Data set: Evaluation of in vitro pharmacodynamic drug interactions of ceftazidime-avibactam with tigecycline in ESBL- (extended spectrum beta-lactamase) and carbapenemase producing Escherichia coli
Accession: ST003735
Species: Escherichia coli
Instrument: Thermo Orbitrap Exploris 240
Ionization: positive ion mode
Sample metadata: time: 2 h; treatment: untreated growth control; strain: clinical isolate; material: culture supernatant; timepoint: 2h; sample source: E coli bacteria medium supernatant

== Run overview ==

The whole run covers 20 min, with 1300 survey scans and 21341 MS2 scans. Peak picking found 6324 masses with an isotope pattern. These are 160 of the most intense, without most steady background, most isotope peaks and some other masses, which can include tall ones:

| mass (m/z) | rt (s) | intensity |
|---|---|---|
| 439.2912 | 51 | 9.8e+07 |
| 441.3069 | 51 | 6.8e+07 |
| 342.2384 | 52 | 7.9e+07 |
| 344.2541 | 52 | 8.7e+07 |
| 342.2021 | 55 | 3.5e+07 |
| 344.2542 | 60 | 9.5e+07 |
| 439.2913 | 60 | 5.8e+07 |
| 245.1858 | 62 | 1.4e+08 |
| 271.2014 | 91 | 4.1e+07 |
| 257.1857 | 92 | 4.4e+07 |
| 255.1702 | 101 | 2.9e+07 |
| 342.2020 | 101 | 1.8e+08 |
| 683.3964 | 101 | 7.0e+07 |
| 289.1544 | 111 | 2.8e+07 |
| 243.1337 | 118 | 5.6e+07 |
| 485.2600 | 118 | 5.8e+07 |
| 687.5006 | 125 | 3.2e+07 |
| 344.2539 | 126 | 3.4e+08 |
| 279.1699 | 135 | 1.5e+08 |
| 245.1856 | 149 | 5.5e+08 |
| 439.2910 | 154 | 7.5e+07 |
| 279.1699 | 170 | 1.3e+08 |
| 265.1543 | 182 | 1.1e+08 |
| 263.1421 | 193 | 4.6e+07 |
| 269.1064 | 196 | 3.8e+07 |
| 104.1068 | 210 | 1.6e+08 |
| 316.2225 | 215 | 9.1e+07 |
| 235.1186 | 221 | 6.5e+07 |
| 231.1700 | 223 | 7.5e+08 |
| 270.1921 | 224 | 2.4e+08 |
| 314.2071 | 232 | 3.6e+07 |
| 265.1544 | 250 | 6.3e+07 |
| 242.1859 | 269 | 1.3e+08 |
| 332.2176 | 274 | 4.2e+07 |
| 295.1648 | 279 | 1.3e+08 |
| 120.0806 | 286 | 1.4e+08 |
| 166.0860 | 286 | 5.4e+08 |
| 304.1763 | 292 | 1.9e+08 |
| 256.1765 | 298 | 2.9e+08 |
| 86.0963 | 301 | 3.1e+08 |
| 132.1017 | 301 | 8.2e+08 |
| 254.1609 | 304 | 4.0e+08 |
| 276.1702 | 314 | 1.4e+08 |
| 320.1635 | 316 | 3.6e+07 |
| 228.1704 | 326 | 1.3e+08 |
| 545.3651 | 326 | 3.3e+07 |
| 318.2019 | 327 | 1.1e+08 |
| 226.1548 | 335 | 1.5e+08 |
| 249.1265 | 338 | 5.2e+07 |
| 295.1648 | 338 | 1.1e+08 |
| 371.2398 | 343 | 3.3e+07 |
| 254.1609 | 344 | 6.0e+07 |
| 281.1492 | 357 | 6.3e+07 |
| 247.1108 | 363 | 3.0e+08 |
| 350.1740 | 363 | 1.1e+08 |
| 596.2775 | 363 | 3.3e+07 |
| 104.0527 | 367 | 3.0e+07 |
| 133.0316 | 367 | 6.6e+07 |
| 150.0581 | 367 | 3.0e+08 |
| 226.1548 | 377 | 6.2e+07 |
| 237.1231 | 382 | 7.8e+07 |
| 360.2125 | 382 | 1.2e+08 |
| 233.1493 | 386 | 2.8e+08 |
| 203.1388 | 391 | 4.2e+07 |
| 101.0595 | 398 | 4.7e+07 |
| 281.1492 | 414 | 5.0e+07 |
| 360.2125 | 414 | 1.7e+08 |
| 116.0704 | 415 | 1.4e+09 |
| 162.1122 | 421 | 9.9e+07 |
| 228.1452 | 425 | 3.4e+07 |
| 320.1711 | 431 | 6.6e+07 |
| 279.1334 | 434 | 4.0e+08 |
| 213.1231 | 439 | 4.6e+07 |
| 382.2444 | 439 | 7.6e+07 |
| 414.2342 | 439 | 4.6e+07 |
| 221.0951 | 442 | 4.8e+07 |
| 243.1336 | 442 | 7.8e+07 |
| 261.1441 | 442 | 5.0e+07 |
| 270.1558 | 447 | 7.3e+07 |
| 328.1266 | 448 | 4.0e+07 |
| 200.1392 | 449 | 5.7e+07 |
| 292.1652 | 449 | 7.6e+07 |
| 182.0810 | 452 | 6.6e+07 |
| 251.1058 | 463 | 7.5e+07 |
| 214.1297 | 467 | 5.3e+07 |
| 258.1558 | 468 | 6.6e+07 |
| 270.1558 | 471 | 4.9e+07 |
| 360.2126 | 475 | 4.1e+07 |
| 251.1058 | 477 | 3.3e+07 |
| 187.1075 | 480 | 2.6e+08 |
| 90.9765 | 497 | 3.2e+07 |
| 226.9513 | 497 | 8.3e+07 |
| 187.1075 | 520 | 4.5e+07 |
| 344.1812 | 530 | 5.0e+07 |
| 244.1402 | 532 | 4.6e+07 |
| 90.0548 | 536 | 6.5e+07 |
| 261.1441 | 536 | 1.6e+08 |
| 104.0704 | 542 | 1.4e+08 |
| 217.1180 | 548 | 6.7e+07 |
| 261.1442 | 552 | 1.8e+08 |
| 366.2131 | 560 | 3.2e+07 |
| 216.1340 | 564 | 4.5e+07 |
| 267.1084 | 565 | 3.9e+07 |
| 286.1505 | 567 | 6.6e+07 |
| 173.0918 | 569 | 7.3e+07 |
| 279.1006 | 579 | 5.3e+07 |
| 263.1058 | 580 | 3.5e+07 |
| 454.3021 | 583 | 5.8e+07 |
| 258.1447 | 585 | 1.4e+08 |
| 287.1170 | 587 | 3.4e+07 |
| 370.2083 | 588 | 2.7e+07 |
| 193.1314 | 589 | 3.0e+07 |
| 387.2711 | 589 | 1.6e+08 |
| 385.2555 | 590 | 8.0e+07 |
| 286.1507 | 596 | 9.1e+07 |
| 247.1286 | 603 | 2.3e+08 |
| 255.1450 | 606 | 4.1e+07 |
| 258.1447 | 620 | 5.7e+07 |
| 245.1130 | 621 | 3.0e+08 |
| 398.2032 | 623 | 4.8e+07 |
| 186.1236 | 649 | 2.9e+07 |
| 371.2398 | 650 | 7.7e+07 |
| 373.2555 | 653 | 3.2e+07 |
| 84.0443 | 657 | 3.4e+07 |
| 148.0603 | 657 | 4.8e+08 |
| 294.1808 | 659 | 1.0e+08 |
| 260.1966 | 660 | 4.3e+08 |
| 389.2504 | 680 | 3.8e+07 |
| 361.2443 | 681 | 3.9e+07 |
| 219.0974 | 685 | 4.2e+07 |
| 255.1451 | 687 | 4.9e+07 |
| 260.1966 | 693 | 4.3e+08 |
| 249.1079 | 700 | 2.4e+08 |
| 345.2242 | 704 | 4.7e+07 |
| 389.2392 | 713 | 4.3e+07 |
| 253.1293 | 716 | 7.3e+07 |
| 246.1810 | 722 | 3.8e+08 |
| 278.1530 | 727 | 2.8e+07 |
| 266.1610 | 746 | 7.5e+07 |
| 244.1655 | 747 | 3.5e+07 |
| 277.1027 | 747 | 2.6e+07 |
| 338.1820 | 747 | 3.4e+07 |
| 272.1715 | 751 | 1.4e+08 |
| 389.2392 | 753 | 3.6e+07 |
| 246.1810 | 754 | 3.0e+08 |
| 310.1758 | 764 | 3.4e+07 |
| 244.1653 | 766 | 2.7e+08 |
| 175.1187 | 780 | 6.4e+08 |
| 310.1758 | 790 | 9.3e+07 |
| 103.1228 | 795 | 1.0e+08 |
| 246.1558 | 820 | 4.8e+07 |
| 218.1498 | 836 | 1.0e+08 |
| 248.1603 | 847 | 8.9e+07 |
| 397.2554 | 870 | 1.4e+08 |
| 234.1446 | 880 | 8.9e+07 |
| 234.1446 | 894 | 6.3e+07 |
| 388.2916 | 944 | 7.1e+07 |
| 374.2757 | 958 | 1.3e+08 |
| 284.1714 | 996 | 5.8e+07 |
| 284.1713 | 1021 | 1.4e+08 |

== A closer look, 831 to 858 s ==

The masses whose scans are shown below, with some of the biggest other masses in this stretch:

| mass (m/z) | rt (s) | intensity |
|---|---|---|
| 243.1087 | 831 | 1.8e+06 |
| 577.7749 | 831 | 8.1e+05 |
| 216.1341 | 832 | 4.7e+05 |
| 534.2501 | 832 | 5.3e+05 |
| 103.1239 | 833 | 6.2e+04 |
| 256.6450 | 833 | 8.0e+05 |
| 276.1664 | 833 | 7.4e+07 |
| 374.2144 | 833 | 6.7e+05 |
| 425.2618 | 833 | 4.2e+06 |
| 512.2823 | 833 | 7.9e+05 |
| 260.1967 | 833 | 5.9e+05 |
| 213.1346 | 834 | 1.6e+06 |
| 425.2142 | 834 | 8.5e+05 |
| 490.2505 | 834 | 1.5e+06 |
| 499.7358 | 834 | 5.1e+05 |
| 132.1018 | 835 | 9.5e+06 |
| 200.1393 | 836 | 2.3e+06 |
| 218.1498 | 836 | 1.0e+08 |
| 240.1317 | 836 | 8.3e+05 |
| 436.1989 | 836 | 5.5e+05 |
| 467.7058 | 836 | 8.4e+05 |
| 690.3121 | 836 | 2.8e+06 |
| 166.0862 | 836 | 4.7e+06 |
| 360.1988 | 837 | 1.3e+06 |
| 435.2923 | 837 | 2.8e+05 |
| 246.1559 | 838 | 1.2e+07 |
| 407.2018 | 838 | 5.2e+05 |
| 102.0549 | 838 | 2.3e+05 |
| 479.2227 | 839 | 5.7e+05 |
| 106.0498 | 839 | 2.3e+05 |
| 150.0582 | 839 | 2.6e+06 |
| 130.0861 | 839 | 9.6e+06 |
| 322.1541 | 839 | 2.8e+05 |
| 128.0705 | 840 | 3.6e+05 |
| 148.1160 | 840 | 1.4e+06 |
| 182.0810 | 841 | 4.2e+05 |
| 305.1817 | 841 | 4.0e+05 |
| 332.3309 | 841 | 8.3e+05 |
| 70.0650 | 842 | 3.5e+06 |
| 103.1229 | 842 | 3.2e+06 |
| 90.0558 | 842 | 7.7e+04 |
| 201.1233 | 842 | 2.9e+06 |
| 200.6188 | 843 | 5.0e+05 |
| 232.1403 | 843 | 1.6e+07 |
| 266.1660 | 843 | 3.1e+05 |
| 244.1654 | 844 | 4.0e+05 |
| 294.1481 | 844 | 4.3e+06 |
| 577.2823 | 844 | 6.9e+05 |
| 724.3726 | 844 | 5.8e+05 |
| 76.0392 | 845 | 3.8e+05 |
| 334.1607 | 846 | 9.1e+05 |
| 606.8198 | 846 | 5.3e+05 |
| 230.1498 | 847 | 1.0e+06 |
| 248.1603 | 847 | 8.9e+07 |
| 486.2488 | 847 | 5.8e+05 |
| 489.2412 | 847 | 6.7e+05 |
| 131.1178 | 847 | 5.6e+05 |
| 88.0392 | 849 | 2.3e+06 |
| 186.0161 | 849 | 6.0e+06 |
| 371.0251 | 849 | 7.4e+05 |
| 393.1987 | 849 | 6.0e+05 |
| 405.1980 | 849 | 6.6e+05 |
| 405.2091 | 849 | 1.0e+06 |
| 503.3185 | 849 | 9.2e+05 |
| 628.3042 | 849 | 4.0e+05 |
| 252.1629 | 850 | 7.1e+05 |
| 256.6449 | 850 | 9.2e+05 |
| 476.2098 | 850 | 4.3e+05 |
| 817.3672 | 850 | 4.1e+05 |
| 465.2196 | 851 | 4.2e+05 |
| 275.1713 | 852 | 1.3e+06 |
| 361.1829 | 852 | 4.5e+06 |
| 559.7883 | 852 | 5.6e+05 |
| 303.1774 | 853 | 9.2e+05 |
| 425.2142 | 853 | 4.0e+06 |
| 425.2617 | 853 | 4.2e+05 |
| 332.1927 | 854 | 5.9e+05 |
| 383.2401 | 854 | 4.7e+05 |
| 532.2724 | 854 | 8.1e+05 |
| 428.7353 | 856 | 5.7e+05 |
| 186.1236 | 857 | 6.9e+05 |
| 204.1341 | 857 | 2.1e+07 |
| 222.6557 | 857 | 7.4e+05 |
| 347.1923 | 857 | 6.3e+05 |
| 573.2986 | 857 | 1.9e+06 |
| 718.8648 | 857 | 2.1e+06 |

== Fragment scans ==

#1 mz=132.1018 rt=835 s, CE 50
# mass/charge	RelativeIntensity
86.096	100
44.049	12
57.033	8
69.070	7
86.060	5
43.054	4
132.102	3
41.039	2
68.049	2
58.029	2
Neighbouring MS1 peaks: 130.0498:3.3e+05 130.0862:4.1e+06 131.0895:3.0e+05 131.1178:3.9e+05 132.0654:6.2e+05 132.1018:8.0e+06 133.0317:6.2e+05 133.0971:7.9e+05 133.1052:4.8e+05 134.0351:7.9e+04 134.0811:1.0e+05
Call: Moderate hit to Leucine, CC(C)CC(N)C(=O)O; C6H13NO2 as [M+H]+. The formula is firmer than the structure. Ambiguous: Norleucine (CCCCC(N)C(=O)O) fits too.
Annotated peaks:
- 132.102 = C6H14NO2+ precursor
- 86.096 = C5H12N+ loss of CH2O2
- 69.070 = C5H9+ loss of CH5NO2
- 44.049 = C2H6N+ loss of C4H8O2
- 43.054 = C3H7+ loss of C3H7NO2
- 41.039 = C3H5+ loss of C3H9NO2

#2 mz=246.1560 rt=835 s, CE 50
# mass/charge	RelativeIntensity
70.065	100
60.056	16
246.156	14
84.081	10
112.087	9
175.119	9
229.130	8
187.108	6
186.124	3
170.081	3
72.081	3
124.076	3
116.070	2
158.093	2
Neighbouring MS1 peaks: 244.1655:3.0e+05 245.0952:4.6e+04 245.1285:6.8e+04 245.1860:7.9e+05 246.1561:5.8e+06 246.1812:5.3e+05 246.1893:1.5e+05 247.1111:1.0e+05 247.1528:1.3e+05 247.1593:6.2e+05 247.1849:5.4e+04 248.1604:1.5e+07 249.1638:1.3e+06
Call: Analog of 2-(2-amino-5-carbamimidamidopentanamido)-3-methylpentanoic acid (CCC(C)C(NC(=O)C(N)CCCN=C(N)N)C(=O)O); mass difference -42.0470, -C3H6. (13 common, 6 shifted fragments) So [M+H]+ of C9H19N5O3. The formula is firmer than the structure.
Annotated peaks:
- 246.156 = C9H20N5O3+ precursor
- 229.130 = C9H17N4O3+ loss of NH3
- 187.108 = C8H15N2O3+ loss of CH5N3
- 186.124 = C8H16N3O2+ loss of CH4N2O
- 175.119 = C6H15N4O2+ loss of C3H5NO
- 158.093 = C6H12N3O2+ loss of C3H8N2O
- 116.070 = C5H10NO2+ loss of C4H10N4O
- 112.087 = C5H10N3+ loss of C4H10N2O3
- 84.081 = C5H10N+ loss of C4H10N4O3
- 72.081 = C4H10N+ loss of C5H10N4O3
- 70.065 = C4H8N+ loss of C5H12N4O3

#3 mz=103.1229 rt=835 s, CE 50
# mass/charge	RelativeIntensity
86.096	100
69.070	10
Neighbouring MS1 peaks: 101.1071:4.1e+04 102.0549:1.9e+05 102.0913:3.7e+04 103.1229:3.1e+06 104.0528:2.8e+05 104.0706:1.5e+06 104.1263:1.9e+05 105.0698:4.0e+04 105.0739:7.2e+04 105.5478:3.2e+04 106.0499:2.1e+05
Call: C5H15N2+; most likely C5H14N2 as [M+H]+. No structure assigned. Estimated probability 0.88.
Chance of each structure for C5H14N2 [M+H]+:
- Dimethylaminopropylamine, CN(C)CCCN, p=0.13
- Cadaverine, NCCCCCN, p=0.11
- N-Isopropylethylenediamine, CC(C)NCCN, p=0.06
- N'-methyl-N'-propan-2-ylmethanediamine, CC(C)N(C)CN, p=0.04
- none of these, p=0.66
Annotated peaks:
- 86.096 = C5H12N+ loss of NH3

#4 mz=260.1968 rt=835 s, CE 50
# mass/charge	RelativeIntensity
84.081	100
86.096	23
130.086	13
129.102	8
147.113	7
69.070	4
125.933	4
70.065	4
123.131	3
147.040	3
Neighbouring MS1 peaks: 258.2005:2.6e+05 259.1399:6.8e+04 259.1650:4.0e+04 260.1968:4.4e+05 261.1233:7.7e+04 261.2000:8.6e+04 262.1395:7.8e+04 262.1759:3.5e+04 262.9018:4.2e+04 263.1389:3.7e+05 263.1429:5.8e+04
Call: C12H26N3O3+; most likely C12H25N3O3 as [M+H]+. No structure assigned. Estimated probability 0.98. Likely class: Carboxylic acids and derivatives.
Annotated peaks:
- 147.113 = C6H15N2O2+ loss of C6H11NO
- 130.086 = C6H12NO2+ loss of C6H14N2O
- 129.102 = C6H13N2O+ loss of C6H13NO2
- 86.096 = C5H12N+ loss of C7H14N2O3
- 84.081 = C5H10N+ loss of C7H16N2O3
- 69.070 = C5H9+ loss of C7H17N3O3

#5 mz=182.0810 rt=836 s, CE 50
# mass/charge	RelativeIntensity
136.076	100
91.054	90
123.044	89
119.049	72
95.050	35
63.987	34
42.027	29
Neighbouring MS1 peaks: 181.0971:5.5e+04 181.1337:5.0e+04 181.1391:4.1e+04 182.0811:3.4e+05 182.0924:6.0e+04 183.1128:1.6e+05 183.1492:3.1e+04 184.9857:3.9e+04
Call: Neutral formula C9H11NO3 ([M+H]+); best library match Tyrosine, SMILES C(=O)(O)C(N)Cc1ccc(O)cc1. Belongs to Carboxylic acids and derivatives.
Annotated peaks:
- 136.076 = C8H10NO+ tyrosine immonium
- 123.044 = C7H7O2+ loss of C2H5NO
- 119.049 = C8H7O+ loss of CH5NO2
- 95.050 = C6H7O+ loss of C3H5NO2
- 91.054 = C7H7+ benzyl/tropylium

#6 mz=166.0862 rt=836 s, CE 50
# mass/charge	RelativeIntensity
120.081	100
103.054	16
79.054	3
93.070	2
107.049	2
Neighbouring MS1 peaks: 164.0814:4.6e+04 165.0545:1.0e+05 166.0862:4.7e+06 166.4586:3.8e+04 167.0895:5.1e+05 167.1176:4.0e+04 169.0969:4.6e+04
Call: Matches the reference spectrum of Phenylalanine. Formula C9H11NO2, ion [M+H]+, structure NC(Cc1ccccc1)C(=O)O.
Annotated peaks:
- 120.081 = C8H10N+ loss of CH2O2
- 107.049 = C7H7O+ loss of C2H5NO
- 103.054 = C8H7+ loss of CH5NO2
- 93.070 = C7H9+ loss of C2H3NO2
- 79.054 = C6H7+ loss of C3H5NO2

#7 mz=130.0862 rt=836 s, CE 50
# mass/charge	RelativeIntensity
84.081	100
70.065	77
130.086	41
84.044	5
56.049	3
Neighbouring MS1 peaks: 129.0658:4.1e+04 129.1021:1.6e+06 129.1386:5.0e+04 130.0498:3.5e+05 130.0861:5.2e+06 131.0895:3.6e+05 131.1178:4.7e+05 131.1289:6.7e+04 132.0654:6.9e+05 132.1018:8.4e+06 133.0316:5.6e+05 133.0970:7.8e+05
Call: Composition C6H12NO2+; not identified further. Possibly formed in the source. Estimated probability 1.00.
Annotated peaks:
- 130.086 = C6H12NO2+ precursor
- 84.081 = C5H10N+ loss of CH2O2
- 84.044 = C4H6NO+ loss of C2H6O
- 70.065 = C4H8N+ loss of C2H4O2

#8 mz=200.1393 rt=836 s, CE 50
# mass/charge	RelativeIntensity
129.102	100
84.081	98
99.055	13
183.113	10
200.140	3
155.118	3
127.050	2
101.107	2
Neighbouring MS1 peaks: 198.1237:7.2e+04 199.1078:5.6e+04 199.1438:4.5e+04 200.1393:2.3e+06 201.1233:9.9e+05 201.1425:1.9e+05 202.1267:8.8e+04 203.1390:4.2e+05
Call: Composition C9H18N3O2+; not identified further. Estimated probability 0.99.
Annotated peaks:
- 200.140 = C9H18N3O2+ precursor
- 183.113 = C9H15N2O2+ loss of NH3
- 129.102 = C6H13N2O+ loss of C3H5NO
- 99.055 = C4H7N2O+ loss of C5H11NO
- 84.081 = C5H10N+ loss of C4H8N2O2

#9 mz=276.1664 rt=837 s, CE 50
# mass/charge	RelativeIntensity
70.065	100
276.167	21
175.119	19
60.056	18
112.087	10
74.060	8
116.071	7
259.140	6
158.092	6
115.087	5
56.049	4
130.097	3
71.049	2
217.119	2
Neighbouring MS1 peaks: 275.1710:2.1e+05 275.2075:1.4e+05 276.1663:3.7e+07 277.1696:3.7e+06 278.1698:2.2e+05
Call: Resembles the [M+H]+ spectrum of Valylarginine (CC(C)C(N)C(=O)NC(CCCN=C(N)N)C(=O)O, m/z 274.1874); the precursor differs by +O -CH2. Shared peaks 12, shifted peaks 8. Formula C10H21N5O4, [M+H]+. Treat the relationship as a lead only.
Annotated peaks:
- 276.167 = C10H22N5O4+ precursor
- 259.140 = C10H19N4O4+ loss of NH3
- 217.119 = C9H17N2O4+ loss of CH5N3
- 175.119 = C6H15N4O2+ loss of C4H7NO2
- 158.092 = C6H12N3O2+ loss of C4H10N2O2
- 130.097 = C5H12N3O+ loss of C5H10N2O3
- 116.071 = C5H10NO2+ loss of C5H12N4O2
- 115.087 = C5H11N2O+ loss of C5H11N3O3
- 112.087 = C5H10N3+ loss of C5H12N2O4
- 74.060 = C3H8NO+
- 70.065 = C4H8N+

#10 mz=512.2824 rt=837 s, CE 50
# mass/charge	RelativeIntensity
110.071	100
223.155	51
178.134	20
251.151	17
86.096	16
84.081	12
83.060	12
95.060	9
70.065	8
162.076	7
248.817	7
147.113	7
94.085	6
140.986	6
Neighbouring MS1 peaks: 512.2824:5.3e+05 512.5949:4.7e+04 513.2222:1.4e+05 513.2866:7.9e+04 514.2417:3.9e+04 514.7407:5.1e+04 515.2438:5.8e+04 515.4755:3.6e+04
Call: Composition C22H38N7O7+; not identified further. Estimated probability 0.97. Likely class: Polypeptides.
Annotated peaks:
- 251.151 = C12H19N4O2+
- 223.155 = C11H19N4O+
- 178.134 = C10H16N3+
- 162.076 = C6H12NO4+
- 147.113 = C6H15N2O2+
- 110.071 = C5H8N3+
- 95.060 = C5H7N2+
- 86.096 = C5H12N+
- 84.081 = C5H10N+
- 83.060 = C4H7N2+
- 70.065 = C4H8N+

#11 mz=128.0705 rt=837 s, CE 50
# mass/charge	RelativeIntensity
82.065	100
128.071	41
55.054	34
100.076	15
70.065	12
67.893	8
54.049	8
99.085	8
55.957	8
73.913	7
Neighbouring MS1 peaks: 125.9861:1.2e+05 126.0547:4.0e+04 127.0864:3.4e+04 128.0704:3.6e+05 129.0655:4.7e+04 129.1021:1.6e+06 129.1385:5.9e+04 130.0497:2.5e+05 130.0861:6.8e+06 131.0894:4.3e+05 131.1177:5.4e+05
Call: Composition C6H10NO2+; not identified further. Estimated probability 1.00.
Annotated peaks:
- 128.071 = C6H10NO2+ precursor
- 100.076 = C5H10NO+ loss of CO
- 82.065 = C5H8N+ loss of CH2O2
- 70.065 = C4H8N+ loss of C2H2O2
- 55.054 = C4H7+ loss of C2H3NO2

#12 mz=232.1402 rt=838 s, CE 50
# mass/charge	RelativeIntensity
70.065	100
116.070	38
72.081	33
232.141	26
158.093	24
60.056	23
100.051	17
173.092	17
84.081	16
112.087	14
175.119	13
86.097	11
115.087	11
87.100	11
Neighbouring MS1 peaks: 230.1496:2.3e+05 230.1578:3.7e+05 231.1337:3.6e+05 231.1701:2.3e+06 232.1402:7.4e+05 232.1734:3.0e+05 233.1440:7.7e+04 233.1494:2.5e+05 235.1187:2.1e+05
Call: Level 3: related to the [M+H]+ ion of Valylarginine, CC(C)C(N)C(=O)NC(CCCN=C(N)N)C(=O)O, with -C3H6 (-42.0470 Da). (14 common, 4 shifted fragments) So [M+H]+ of C8H17N5O3. The link is tentative.
Annotated peaks:
- 232.141 = C8H18N5O3+ precursor
- 175.119 = C6H15N4O2+ loss of C2H3NO
- 173.092 = C7H13N2O3+ loss of CH5N3
- 158.093 = C6H12N3O2+ loss of C2H6N2O
- 116.070 = C5H10NO2+ loss of C3H8N4O
- 115.087 = C5H11N2O+ loss of C3H7N3O2
- 112.087 = C5H10N3+ loss of C3H8N2O3
- 100.051 = C3H6N3O+ loss of C5H12N2O2
- 86.097 = C5H12N+ loss of C3H6N4O3
- 84.081 = C5H10N+ loss of C3H8N4O3
- 72.081 = C4H10N+ loss of C4H8N4O3
- 70.065 = C4H8N+ loss of C4H10N4O3

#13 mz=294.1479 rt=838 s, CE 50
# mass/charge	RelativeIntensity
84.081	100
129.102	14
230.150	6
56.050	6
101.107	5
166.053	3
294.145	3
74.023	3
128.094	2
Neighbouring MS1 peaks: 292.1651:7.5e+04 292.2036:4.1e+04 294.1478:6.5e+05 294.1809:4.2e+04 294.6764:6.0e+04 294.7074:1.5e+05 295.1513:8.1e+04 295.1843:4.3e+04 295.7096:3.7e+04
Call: C11H24N3O4S+; most likely C11H23N3O4S as [M+H]+. No structure assigned. Estimated probability 0.96. Likely class: Carboxylic acids and derivatives.
Chance of each structure for C11H23N3O4S [M+H]+:
- 2-(2,6-diaminohexanoylamino)-4-methylsulfinylbutanoic acid, CS(=O)CCC(NC(=O)C(N)CCCCN)C(=O)O, p=0.25
- CS(=O)CCC(N)C(=O)NC(CCCCN)C(=O)O (in silico), p=0.06
- none of these, p=0.69
Annotated peaks:
- 294.145 = C11H24N3O4S+ precursor
- 230.150 = C10H20N3O3+ loss of CH4OS
- 129.102 = C6H13N2O+ loss of C5H11NO3S
- 101.107 = C5H13N2+ loss of C6H11NO4S
- 84.081 = C5H10N+
- 56.050 = C3H6N+

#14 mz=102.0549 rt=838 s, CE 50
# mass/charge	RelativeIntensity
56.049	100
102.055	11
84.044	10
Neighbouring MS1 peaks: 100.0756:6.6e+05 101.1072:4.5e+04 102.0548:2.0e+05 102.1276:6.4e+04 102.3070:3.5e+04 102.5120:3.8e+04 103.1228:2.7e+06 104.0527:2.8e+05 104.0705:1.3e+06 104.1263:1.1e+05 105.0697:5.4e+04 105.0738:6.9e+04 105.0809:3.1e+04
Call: Composition C4H8NO2+; not identified further. Possibly formed in the source. Estimated probability 1.00.
Annotated peaks:
- 102.055 = C4H8NO2+ precursor
- 84.044 = C4H6NO+ loss of H2O
- 56.049 = C3H6N+ loss of CH2O2

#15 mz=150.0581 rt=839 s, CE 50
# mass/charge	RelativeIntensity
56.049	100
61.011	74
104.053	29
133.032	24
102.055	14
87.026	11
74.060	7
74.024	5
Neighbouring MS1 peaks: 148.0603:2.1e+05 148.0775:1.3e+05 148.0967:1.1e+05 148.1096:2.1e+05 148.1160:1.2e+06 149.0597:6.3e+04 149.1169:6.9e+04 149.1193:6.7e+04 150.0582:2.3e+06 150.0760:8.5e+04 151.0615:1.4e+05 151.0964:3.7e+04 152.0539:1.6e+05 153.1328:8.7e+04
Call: Putatively Methionine (C5H11NO2S, [M+H]+): S(C)CCC(N)C(=O)O No standard was run, so an isomer is possible. Class: Carboxylic acids and derivatives.
Annotated peaks:
- 133.032 = C5H9O2S+ loss of NH3
- 104.053 = C4H10NS+ loss of CH2O2
- 102.055 = C4H8NO2+ loss of CH4S
- 87.026 = C4H7S+ loss of CH5NO2
- 74.060 = C3H8NO+ loss of C2H4OS
- 74.024 = C2H4NO2+ loss of C3H8S
- 61.011 = C2H5S+ loss of C3H7NO2
- 56.049 = C3H6N+ loss of C2H6O2S

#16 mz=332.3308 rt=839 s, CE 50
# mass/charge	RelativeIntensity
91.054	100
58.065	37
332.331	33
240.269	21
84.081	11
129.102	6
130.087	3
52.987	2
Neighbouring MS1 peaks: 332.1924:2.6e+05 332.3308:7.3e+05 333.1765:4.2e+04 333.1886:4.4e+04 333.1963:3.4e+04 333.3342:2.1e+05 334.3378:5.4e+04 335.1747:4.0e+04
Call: Composition C23H42N+; not identified further. Estimated probability 1.00. Likely class: Benzene and substituted derivatives.
Annotated peaks:
- 332.331 = C23H42N+ precursor
- 240.269 = C16H34N+ loss of C7H8
- 91.054 = C7H7+
- 84.081 = C5H10N+
- 58.065 = C3H8N+

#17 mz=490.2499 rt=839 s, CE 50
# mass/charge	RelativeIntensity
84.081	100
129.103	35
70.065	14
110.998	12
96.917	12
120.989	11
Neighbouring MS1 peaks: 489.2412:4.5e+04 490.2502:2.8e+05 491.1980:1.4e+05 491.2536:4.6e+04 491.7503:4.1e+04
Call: Composition C20H36N5O9+; not identified further. Estimated probability 1.00.
Annotated peaks:
- 129.103 = C6H13N2O+
- 84.081 = C5H10N+
- 70.065 = C4H8N+

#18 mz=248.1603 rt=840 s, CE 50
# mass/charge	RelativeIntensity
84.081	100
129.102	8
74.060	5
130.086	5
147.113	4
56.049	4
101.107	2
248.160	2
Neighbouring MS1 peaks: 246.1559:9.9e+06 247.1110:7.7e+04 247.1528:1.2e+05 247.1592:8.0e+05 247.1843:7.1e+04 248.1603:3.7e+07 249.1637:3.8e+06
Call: C10H22N3O4+; most likely C10H21N3O4 as [M+H]+. No structure assigned. Estimated probability 1.00. Likely class: Carboxylic acids and derivatives.
Chance of each structure for C10H21N3O4 [M+H]+:
- Lysyl threonine, CC(O)C(NC(=O)C(N)CCCCN)C(=O)O, p=0.29
- Thr-Lys, CC(O)C(N)C(=O)NC(CCCCN)C(=O)O, p=0.05
- none of these, p=0.66
Annotated peaks:
- 248.160 = C10H22N3O4+ precursor
- 130.086 = C6H12NO2+ loss of C4H10N2O2
- 129.102 = C6H13N2O+ loss of C4H9NO3
- 84.081 = C5H10N+ loss of C5H12N2O4
- 74.060 = C3H8NO+ loss of C7H14N2O3

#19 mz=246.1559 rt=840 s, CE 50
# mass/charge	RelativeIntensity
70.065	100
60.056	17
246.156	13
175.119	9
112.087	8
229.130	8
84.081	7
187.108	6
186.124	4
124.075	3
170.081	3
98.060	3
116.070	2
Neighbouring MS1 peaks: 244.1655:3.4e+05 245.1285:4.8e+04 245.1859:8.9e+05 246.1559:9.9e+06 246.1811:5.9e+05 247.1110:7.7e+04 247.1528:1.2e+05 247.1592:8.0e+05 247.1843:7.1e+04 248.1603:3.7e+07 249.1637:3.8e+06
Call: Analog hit: 2-(2-amino-5-carbamimidamidopentanamido)-3-methylpentanoic acid | CCC(C)C(NC(=O)C(N)CCCN=C(N)N)C(=O)O | [M+H]+ | delta -42.0470 | -C3H6. (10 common, 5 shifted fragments) Ion C9H20N5O3+, neutral C9H19N5O3. The link is tentative.
Annotated peaks:
- 246.156 = C9H20N5O3+ precursor
- 229.130 = C9H17N4O3+ loss of NH3
- 187.108 = C8H15N2O3+ loss of CH5N3
- 186.124 = C8H16N3O2+ loss of CH4N2O
- 175.119 = C6H15N4O2+ loss of C3H5NO
- 116.070 = C5H10NO2+ loss of C4H10N4O
- 112.087 = C5H10N3+ loss of C4H10N2O3
- 98.060 = C5H8NO+ loss of C4H12N4O2
- 84.081 = C5H10N+ loss of C4H10N4O3
- 70.065 = C4H8N+ loss of C5H12N4O3

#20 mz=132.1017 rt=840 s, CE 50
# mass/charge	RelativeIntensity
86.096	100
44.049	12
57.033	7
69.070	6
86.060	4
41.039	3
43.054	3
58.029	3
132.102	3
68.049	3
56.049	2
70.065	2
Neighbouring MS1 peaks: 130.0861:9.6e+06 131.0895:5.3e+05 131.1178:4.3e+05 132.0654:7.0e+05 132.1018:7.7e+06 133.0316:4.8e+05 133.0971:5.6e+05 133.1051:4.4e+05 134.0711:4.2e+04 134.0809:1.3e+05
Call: [M+H]+ of C6H13NO2. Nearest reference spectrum Leucine, CC(C)CC(N)C(=O)O; the fit is partial, so an isomer is as likely. The spectrum does not separate it from Norleucine (CCCCC(N)C(=O)O).
Annotated peaks:
- 132.102 = C6H14NO2+ precursor
- 86.096 = C5H12N+ loss of CH2O2
- 69.070 = C5H9+ loss of CH5NO2
- 44.049 = C2H6N+ loss of C4H8O2
- 43.054 = C3H7+ loss of C3H7NO2
- 41.039 = C3H5+ loss of C3H9NO2

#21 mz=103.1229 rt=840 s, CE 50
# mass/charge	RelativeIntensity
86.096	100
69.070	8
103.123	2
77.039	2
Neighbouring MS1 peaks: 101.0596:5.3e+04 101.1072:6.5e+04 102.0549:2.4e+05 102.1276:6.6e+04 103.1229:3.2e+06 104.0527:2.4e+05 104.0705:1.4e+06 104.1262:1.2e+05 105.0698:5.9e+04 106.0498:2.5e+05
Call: Cadaverine, NCCCCCN; C5H14N2, [M+H]+. No standard was run. Estimated probability 0.91.
Chance of each structure for C5H14N2 [M+H]+:
- Cadaverine, NCCCCCN, p=0.91
- none of these, p=0.09
Annotated peaks:
- 103.123 = C5H15N2+ precursor
- 86.096 = C5H12N+ loss of NH3

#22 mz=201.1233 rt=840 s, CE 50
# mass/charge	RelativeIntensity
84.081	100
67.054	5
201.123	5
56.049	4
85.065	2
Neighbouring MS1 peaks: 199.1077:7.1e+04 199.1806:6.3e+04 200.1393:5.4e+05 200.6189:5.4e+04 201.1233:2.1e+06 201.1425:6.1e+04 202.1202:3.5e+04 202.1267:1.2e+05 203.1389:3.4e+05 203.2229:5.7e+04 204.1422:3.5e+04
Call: Composition C9H17N2O3+; not identified further. Estimated probability 0.99. Likely class: Carboxylic acids and derivatives. Possibly formed in the source.
Annotated peaks:
- 201.123 = C9H17N2O3+ precursor
- 84.081 = C5H10N+ loss of C4H7NO3
- 67.054 = C5H7+ loss of C4H10N2O3
- 56.049 = C3H6N+ loss of C6H11NO3

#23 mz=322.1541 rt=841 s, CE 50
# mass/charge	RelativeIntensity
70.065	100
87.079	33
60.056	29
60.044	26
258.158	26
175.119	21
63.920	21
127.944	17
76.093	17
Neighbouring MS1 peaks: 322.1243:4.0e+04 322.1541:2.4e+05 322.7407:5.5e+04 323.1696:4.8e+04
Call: C11H24N5O4S+; most likely C11H23N5O4S as [M+H]+. No structure assigned. Estimated probability 0.83. Likely class: Carboxylic acids and derivatives. This scan alone may not settle the call.
Annotated peaks:
- 175.119 = C6H15N4O2+ loss of C5H9NO2S
- 70.065 = C4H8N+
- 60.044 = C2H6NO+

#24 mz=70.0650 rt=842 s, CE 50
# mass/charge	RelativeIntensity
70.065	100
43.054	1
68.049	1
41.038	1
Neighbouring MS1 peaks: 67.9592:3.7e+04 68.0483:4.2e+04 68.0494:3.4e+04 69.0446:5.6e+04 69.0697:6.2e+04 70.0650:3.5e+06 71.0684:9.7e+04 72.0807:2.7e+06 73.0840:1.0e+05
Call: Composition C4H8N+; not identified further. Possibly formed in the source. Estimated probability 0.99.
Annotated peaks:
- 70.065 = C4H8N+ precursor
- 43.054 = C3H7+ loss of HCN
- 41.038 = C3H5+ loss of CH3N

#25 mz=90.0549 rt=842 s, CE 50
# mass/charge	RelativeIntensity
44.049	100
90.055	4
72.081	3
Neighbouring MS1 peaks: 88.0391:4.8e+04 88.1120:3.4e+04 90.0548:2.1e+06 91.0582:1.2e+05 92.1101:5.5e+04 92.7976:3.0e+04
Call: [M+H]+ of C3H7NO2; best candidate, uncertain: Alanine, CC(N)C(=O)O. Estimated probability 0.51. Likely class: Carboxylic acids and derivatives.
Chance of each structure for C3H7NO2 [M+H]+:
- Alanine, CC(N)C(=O)O, p=0.51
- Sarcosine, CNCC(=O)O, p=0.13
- none of these, p=0.36
Annotated peaks:
- 90.055 = C3H8NO2+ precursor
- 44.049 = C2H6N+ loss of CH2O2

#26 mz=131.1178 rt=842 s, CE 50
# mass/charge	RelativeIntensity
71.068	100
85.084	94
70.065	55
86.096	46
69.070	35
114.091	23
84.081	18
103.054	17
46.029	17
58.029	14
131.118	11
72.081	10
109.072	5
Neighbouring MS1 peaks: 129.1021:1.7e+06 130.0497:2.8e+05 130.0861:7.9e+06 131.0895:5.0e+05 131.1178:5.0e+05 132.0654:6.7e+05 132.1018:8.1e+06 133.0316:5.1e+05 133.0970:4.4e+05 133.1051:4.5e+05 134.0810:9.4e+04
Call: Composition C6H15N2O+; not identified further. Estimated probability 1.00. Likely class: Carboxylic acids and derivatives. The spectrum may be mixed.
Annotated peaks:
- 131.118 = C6H15N2O+ precursor
- 114.091 = C6H12NO+ loss of NH3
- 86.096 = C5H12N+ loss of CH3NO
- 84.081 = C5H10N+ loss of CH5NO
- 72.081 = C4H10N+ loss of C2H5NO
- 70.065 = C4H8N+ loss of C2H7NO
- 69.070 = C5H9+ loss of CH6N2O
- 58.029 = C2H4NO+ loss of C4H11N
- 46.029 = CH4NO+ loss of C5H11N

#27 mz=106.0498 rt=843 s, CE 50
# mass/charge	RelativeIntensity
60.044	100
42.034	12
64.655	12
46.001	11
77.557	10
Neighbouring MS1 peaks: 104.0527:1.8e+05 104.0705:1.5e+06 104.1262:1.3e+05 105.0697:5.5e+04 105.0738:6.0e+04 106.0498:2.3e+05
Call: C3H8NO3+; most likely C3H7NO3 as [M+H]+. No structure assigned. Estimated probability 0.90.
Chance of each structure for C3H7NO3 [M+H]+:
- SERINE, NC(CO)C(=O)O, p=0.34
- none of these, p=0.66
Annotated peaks:
- 60.044 = C2H6NO+ loss of CH2O2
- 42.034 = C2H4N+ loss of CH2O2 + H2O

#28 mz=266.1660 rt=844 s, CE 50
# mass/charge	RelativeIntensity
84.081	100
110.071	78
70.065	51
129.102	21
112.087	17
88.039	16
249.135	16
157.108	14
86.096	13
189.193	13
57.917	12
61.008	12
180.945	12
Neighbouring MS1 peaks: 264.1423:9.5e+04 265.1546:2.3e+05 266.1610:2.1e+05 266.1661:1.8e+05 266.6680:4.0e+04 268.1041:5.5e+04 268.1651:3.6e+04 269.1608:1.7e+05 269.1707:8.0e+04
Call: By mass alone: 129.102 C6H13N2O+, 110.071 C5H8N3+, 86.096 C5H12N+, 84.081 C5H10N+, 70.065 C4H8N+. The spectrum may be mixed.

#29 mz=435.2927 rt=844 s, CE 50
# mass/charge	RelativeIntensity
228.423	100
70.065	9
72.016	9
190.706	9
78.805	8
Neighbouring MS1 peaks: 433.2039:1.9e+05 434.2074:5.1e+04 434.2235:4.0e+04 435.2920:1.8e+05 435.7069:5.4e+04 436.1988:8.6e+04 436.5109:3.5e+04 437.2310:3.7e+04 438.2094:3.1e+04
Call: Ion formula probably C18H39N6O6+. Another ion of the same compound would help confirm this. Much of the strong signal is not assigned to this ion.

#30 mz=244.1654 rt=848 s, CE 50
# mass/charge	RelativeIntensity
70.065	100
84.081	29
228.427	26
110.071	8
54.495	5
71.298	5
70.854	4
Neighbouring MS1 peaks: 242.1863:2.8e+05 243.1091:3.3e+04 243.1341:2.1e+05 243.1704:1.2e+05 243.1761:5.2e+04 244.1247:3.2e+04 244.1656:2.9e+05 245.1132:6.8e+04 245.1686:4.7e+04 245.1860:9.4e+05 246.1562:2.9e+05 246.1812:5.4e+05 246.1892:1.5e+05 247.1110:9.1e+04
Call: Composition C11H22N3O3+; not identified further. Estimated probability 0.99. Likely class: Carboxylic acids and derivatives. Possibly formed in the source.
Annotated peaks:
- 110.071 = C5H8N3+ loss of C6H14O3
- 84.081 = C5H10N+ loss of C6H12N2O3
- 70.065 = C4H8N+ loss of C7H14N2O3

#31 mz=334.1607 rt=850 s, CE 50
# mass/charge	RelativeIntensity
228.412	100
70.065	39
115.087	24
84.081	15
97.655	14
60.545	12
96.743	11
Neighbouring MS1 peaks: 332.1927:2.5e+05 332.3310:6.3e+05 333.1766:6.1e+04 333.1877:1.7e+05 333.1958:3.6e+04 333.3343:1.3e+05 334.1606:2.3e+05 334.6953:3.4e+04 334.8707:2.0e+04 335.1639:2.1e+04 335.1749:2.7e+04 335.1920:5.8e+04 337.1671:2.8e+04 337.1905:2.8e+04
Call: C13H24N3O7+; most likely C13H23N3O7 as [M+H]+. No structure assigned. Much of the strong signal is not assigned to this ion.

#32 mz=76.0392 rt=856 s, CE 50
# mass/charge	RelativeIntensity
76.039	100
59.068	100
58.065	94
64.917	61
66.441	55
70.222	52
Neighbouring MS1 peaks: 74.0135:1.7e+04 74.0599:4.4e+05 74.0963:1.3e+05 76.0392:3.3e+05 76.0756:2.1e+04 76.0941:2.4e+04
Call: Ion formula probably C2H6NO2+. Much of the strong signal is not assigned to this ion.

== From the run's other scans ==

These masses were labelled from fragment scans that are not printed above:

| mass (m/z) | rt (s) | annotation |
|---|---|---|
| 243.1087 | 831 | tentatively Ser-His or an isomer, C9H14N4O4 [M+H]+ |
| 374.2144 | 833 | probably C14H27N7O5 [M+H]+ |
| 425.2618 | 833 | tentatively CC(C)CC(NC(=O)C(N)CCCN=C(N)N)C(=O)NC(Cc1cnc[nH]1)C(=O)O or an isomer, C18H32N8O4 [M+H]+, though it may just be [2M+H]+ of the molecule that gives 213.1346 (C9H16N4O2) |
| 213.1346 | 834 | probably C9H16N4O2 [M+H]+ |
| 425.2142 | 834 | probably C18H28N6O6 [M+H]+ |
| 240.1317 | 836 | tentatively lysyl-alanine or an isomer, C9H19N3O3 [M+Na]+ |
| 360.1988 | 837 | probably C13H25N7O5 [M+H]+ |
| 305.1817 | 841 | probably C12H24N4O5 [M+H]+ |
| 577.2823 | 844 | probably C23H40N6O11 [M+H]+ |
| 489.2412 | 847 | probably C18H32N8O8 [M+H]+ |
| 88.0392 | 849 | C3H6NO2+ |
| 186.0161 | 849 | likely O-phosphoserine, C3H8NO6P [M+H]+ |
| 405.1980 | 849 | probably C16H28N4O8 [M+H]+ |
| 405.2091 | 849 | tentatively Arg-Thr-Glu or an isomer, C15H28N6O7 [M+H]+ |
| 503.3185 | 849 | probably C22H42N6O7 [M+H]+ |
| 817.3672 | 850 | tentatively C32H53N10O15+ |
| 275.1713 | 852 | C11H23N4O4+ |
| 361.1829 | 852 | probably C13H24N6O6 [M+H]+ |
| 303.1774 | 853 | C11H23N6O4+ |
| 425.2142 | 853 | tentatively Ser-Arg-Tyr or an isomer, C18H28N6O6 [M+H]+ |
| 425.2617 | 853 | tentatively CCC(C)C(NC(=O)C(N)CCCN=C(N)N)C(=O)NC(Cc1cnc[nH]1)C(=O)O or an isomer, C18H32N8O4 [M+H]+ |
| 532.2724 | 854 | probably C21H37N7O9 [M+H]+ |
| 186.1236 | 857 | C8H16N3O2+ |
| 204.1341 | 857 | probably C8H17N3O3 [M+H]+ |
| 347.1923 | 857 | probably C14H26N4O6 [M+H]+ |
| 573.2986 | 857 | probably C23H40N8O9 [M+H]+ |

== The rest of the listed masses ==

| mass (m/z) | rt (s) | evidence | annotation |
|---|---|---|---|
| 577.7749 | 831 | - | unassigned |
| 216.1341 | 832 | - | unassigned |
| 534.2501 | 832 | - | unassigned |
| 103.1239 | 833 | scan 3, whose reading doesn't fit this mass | unassigned |
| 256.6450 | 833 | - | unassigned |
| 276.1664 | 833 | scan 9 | probably C10H21N5O4 [M+H]+ |
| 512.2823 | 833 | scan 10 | C22H38N7O7+ |
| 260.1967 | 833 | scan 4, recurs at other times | probably C12H25N3O3 [M+H]+ (perhaps background, or a peak's tail) |
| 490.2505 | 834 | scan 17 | C20H36N5O9+ |
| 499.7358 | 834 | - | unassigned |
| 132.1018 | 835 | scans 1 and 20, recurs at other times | tentatively Leucine or an isomer, C6H13NO2 [M+H]+ (perhaps background, or a peak's tail) |
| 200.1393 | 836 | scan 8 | C9H18N3O2+ |
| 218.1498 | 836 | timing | probably [M+H]+ of the molecule that gives 240.1317 (tentatively lysyl-alanine or an isomer) |
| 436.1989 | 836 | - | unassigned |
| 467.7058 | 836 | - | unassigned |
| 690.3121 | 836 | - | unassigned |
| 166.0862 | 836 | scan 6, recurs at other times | putatively Phenylalanine, C9H11NO2 [M+H]+ (perhaps background, or a peak's tail) |
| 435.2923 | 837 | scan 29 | tentatively C18H39N6O6+ (the spectrum may be mixed) |
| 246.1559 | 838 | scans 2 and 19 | probably C9H19N5O3 [M+H]+ |
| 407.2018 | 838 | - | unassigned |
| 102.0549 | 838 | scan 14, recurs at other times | C4H8NO2+ (perhaps background, or a peak's tail) |
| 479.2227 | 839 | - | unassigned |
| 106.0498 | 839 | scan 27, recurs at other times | probably C3H7NO3 [M+H]+ (perhaps background, or a peak's tail) |
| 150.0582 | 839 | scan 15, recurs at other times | putatively Methionine, C5H11NO2S [M+H]+ (perhaps background, or a peak's tail) |
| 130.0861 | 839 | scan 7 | C6H12NO2+ |
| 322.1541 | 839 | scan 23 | probably C11H23N5O4S [M+H]+ |
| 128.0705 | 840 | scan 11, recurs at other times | C6H10NO2+ (perhaps background, or a peak's tail) |
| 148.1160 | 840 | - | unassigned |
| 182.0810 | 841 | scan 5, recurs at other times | putatively Tyrosine, C9H11NO3 [M+H]+ (perhaps background, or a peak's tail) |
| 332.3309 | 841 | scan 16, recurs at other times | C23H42N+ (perhaps background, or a peak's tail) |
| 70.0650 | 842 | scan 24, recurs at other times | C4H8N+ (perhaps background, or a peak's tail) |
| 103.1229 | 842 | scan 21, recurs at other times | Cadaverine, C5H14N2 [M+H]+ (perhaps background, or a peak's tail) |
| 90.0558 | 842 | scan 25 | tentatively Alanine, C3H7NO2 [M+H]+ |
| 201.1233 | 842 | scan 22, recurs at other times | C9H17N2O3+ (perhaps background, or a peak's tail) |
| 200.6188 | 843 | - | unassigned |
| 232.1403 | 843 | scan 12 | probably C8H17N5O3 [M+H]+ |
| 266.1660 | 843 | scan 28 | unassigned |
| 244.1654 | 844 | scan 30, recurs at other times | C11H22N3O3+ (perhaps background, or a peak's tail) |
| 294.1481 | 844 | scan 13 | probably C11H23N3O4S [M+H]+ |
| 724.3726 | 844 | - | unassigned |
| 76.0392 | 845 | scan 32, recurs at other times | tentatively C2H6NO2+ (the spectrum may be mixed) (perhaps background, or a peak's tail) |
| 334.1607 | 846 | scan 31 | probably C13H23N3O7 [M+H]+ (the spectrum may be mixed) |
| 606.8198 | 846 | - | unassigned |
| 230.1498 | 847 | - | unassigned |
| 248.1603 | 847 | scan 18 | probably C10H21N3O4 [M+H]+ |
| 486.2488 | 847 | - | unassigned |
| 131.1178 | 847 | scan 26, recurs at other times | C6H15N2O+ (the spectrum may be mixed) (perhaps background, or a peak's tail) |
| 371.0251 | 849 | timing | probably [2M+H]+ of the molecule that gives 186.0161 (likely O-phosphoserine) |
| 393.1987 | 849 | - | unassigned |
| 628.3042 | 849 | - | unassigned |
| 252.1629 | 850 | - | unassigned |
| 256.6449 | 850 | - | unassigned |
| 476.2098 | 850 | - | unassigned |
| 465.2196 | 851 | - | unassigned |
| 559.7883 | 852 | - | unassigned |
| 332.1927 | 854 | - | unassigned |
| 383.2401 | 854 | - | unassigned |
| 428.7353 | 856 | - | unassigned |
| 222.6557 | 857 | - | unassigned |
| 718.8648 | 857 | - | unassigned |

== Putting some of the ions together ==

- At 836 s, 2 masses probably come from one molecule, tentatively lysyl-alanine or an isomer (C9H19N3O3): 240.1317 [M+Na]+ and 218.1498 [M+H]+.
- At 849 s, 2 masses probably come from one molecule, likely O-phosphoserine (C3H8NO6P): 186.0161 [M+H]+ and 371.0251 [2M+H]+.